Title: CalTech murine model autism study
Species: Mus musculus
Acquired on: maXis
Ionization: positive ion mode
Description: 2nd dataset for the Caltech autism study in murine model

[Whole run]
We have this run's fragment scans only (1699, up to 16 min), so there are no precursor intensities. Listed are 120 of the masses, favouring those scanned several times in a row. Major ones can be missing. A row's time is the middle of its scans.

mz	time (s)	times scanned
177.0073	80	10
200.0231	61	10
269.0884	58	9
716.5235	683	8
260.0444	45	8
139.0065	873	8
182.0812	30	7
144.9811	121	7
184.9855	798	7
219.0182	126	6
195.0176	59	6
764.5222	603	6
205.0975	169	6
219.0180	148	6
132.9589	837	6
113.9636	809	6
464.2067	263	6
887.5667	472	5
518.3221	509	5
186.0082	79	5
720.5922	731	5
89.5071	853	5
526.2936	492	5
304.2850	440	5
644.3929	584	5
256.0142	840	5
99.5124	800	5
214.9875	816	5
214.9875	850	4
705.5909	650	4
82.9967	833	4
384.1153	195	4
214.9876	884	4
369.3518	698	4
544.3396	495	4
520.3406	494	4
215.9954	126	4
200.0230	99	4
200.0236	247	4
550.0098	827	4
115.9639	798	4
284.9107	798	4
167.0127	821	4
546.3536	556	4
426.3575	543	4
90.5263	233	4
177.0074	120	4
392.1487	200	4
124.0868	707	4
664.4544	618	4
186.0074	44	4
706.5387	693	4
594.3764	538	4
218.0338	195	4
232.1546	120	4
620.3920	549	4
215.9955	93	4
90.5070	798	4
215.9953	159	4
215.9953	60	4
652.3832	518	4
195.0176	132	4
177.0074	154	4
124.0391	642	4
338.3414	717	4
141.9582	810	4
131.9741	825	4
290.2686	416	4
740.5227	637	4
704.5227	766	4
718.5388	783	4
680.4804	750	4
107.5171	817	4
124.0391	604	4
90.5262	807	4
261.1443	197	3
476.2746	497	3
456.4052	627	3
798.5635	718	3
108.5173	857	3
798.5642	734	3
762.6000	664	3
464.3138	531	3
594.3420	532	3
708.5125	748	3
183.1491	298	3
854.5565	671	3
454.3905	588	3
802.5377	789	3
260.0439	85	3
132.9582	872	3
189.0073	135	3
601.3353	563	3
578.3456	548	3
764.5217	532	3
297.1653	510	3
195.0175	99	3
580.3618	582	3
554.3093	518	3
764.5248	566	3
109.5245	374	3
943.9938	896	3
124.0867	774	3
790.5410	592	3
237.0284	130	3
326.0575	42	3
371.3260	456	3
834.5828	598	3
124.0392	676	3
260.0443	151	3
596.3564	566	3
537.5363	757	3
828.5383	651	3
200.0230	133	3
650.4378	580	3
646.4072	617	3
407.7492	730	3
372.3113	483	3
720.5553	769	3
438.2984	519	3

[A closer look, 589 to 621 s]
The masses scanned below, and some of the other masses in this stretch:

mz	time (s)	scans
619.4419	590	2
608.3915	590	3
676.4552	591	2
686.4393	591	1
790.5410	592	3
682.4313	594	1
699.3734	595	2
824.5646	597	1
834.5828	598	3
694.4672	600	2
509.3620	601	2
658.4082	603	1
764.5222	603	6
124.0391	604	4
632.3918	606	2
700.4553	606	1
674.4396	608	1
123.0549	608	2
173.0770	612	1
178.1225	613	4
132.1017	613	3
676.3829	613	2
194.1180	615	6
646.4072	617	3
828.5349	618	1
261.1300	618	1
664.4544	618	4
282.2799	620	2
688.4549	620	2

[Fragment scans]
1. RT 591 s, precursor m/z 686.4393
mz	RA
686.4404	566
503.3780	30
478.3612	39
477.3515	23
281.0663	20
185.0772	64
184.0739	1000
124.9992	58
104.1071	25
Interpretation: Ion C36H65NO9P+, likely [M+H]+ of C36H64NO9P; structure open. Class: Glycerophospholipids.
Annotated peaks: 124.9992 C2H6O4P+; 686.4404 C36H65NO9P+ (precursor)

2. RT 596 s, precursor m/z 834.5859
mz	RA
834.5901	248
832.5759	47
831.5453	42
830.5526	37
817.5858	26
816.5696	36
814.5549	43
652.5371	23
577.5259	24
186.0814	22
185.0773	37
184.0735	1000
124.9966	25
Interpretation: Probably PC 36:2;O3, C44H84NO11P, as [M+H]+.
Annotated peaks: 184.0735 C5H15NO4P+; 834.5901 C44H85NO11P+ (precursor)

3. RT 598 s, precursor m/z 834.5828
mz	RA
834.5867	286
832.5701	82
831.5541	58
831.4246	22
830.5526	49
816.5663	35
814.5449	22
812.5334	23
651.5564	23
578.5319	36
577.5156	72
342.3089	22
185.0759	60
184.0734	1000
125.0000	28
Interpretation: Probably PC 36:2;O3, C44H84NO11P, as [M+H]+.
Annotated peaks: 184.0734 C5H15NO4P+; 577.5156 C37H69O4+; 834.5867 C44H85NO11P+ (precursor)

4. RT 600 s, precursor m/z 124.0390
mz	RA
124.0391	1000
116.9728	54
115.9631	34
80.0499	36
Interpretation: Tentative composition C6H6NO2+.

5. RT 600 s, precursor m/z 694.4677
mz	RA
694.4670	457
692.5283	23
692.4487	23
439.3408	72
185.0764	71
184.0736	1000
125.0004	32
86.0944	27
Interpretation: Probably PC 27:1;O2, C35H68NO10P, as [M+H]+.
Annotated peaks: 184.0736 C5H15NO4P+; 439.3408 C26H47O5+; 694.4670 C35H69NO10P+ (precursor)

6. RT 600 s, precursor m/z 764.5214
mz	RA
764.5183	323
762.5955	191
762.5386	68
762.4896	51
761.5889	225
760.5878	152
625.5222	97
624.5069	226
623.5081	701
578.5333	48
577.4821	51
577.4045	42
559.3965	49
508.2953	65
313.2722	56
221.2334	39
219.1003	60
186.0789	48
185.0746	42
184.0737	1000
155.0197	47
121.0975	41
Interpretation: Ion formula C43H75NO8P+; adduct and structure open.

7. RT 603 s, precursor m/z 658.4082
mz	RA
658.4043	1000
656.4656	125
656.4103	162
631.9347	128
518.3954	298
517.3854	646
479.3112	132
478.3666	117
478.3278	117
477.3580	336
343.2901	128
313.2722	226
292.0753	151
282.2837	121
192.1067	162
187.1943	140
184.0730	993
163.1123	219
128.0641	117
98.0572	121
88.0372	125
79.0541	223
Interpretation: Tentative composition C34H61NO9P+.
Annotated peaks: 79.0541 C6H7+; 163.1123 C11H15O+; 184.0730 C5H15NO4P+; 313.2722 C19H37O3+; 477.3580 C29H49O5+; 517.3854 C32H53O5+; 518.3954 C28H57NO5P+; 658.4043 C34H61NO9P+ (precursor)

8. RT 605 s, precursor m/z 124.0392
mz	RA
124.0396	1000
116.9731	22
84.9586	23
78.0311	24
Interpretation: Tentative composition C6H6NO2+. A better scan would help confirm this.

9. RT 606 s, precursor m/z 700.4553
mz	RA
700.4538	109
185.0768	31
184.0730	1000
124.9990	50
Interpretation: Tentative composition C35H68NNaO9P+. Another ion of the same compound would help confirm this.

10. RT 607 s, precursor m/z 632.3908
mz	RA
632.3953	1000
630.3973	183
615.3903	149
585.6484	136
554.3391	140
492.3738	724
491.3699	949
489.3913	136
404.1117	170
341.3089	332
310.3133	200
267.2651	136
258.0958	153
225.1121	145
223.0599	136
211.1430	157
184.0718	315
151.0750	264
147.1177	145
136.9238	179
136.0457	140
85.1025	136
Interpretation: Tentative composition C32H59NO9P+.
Annotated peaks: 147.1177 C11H15+; 151.0750 C9H11O2+; 184.0718 C5H15NO4P+; 223.0599 C11H11O5+; 225.1121 C12H17O4+; 258.0958 C11H16NO6+; 489.3913 C31H53O4+; 491.3699 C30H51O5+; 632.3953 C32H59NO9P+ (precursor)

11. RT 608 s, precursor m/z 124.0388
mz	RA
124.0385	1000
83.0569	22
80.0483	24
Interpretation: Ion C6H6NO2+, likely [M+H]+ of C6H5NO2; structure open. A better scan would help confirm this.
Possible structures for C6H5NO2 [M+H]+ (probability): nicotinic acid, O=C(O)c1cccnc1 (26%); Isonicotinic acid, O=C(O)c1ccncc1 (3%); something else (71%)
Annotated peaks: 80.0483 C5H6N+ (loss of CO2); 124.0385 C6H6NO2+ (precursor)

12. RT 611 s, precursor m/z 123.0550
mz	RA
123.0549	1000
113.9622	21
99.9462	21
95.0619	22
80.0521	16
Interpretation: Ion formula C6H7N2O+; adduct and structure open. A better scan would help confirm this.

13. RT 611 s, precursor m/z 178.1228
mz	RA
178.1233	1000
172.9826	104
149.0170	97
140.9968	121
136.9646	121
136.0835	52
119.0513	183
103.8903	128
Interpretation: Ion formula C11H16NO+; adduct and structure open. A better scan would help confirm this.

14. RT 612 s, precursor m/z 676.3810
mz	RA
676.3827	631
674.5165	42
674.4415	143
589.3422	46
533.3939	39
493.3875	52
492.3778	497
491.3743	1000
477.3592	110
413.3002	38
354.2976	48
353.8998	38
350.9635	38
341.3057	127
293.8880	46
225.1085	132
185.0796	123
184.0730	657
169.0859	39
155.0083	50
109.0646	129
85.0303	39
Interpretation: A weak lead: PS 27:2;O2, C33H60NO12P, [M+H-H2O]+.
Annotated peaks: 109.0646 C7H9O+; 184.0730 C5H15NO4P+; 185.0796 C9H13O4+; 341.3057 C21H41O3+; 354.2976 C21H40NO3+; 491.3743 C30H51O5+; 493.3875 C30H53O5+; 676.3827 C33H59NO11P+ (precursor)

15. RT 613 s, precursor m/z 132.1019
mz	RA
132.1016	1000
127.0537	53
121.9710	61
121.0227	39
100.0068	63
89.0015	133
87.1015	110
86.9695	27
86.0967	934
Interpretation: Tentatively Leucine, CC(C)CC(N)C(=O)O or a related isomer (C6H13NO2, [M+H]+). Class: Carboxylic acids and derivatives. A better scan would help confirm this.
Annotated peaks: 86.0967 C5H12N+ (loss of CH2O2); 132.1016 C6H14NO2+ (precursor)

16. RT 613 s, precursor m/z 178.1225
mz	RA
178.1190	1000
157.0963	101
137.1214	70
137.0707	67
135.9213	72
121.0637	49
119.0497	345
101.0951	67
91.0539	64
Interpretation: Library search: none. Ranked ion formulas (unconfirmed): C11H16NO+, score 0.46. Losses from the precursor: C3H9N to 119.0497.

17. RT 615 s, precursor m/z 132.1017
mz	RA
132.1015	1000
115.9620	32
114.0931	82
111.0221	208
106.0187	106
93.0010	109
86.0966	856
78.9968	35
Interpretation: Ion C6H14NO2+, likely [M+H]+ of C6H13NO2; structure open. Class: Carboxylic acids and derivatives. A better scan would help confirm this.
Possible structures for C6H13NO2 [M+H]+ (probability): Leucine, CC(C)CC(N)C(=O)O (38%); Isoleucine, CCC(C)C(N)C(=O)O (8%); something else (54%)
Annotated peaks: 86.0966 C5H12N+ (loss of CH2O2); 132.1015 C6H14NO2+ (precursor)

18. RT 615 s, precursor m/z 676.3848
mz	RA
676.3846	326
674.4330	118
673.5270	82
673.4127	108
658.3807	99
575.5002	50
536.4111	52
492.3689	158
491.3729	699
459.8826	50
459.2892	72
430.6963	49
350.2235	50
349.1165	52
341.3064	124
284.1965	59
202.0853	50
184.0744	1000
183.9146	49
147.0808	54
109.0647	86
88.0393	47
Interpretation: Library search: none. Ranked ion formulas (unconfirmed): C40H54NO8+, score 0.09.

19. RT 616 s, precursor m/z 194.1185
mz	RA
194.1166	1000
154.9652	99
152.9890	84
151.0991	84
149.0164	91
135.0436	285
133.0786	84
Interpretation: Ion C11H16NO2+, likely [M+H]+ of C11H15NO2; structure open. A better scan would help confirm this.
Annotated peaks: 135.0436 C8H7O2+ (loss of C3H9N); 194.1166 C11H16NO2+ (precursor)

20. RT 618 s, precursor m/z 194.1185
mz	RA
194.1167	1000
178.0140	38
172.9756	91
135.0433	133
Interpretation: Tentative composition C11H16NO2+. A better scan would help confirm this.
Annotated peaks: 135.0433 C8H7O2+ (loss of C3H9N); 194.1167 C11H16NO2+ (precursor)

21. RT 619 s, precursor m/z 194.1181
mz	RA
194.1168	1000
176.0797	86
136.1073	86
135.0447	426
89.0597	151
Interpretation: Tentative composition C11H16NO2+.
Annotated peaks: 135.0447 C8H7O2+ (loss of C3H9N); 194.1168 C11H16NO2+ (precursor)

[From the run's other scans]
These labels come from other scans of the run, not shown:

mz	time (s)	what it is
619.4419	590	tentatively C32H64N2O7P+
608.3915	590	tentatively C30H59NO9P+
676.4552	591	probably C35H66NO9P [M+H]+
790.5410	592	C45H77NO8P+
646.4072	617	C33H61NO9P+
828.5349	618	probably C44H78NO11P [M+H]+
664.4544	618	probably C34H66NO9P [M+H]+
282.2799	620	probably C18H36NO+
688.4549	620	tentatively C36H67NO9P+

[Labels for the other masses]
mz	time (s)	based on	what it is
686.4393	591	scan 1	probably C36H64NO9P [M+H]+
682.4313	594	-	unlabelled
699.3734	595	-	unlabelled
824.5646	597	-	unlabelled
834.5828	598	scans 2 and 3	likely PC 36:2;O3, C44H84NO11P [M+H]+
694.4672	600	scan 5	likely PC 27:1;O2, C35H68NO10P [M+H]+
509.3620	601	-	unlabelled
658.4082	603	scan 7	tentatively C34H61NO9P+
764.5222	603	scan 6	probably C43H75NO8P+
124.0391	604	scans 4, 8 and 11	probably C6H5NO2 [M+H]+
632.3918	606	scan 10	tentatively C32H59NO9P+
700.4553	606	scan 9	tentatively C35H68NNaO9P+
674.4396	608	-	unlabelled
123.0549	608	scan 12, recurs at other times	probably C6H7N2O+ (perhaps background, or a peak's tail)
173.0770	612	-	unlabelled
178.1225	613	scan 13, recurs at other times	probably C11H16NO+ (perhaps background, or a peak's tail)
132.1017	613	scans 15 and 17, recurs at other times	tentatively Leucine or an isomer, C6H13NO2 [M+H]+ (perhaps background, or a peak's tail)
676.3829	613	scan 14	tentatively PS 27:2;O2, C33H60NO12P [M+H-H2O]+
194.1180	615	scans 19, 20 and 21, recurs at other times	probably C11H15NO2 [M+H]+ (perhaps background, or a peak's tail)
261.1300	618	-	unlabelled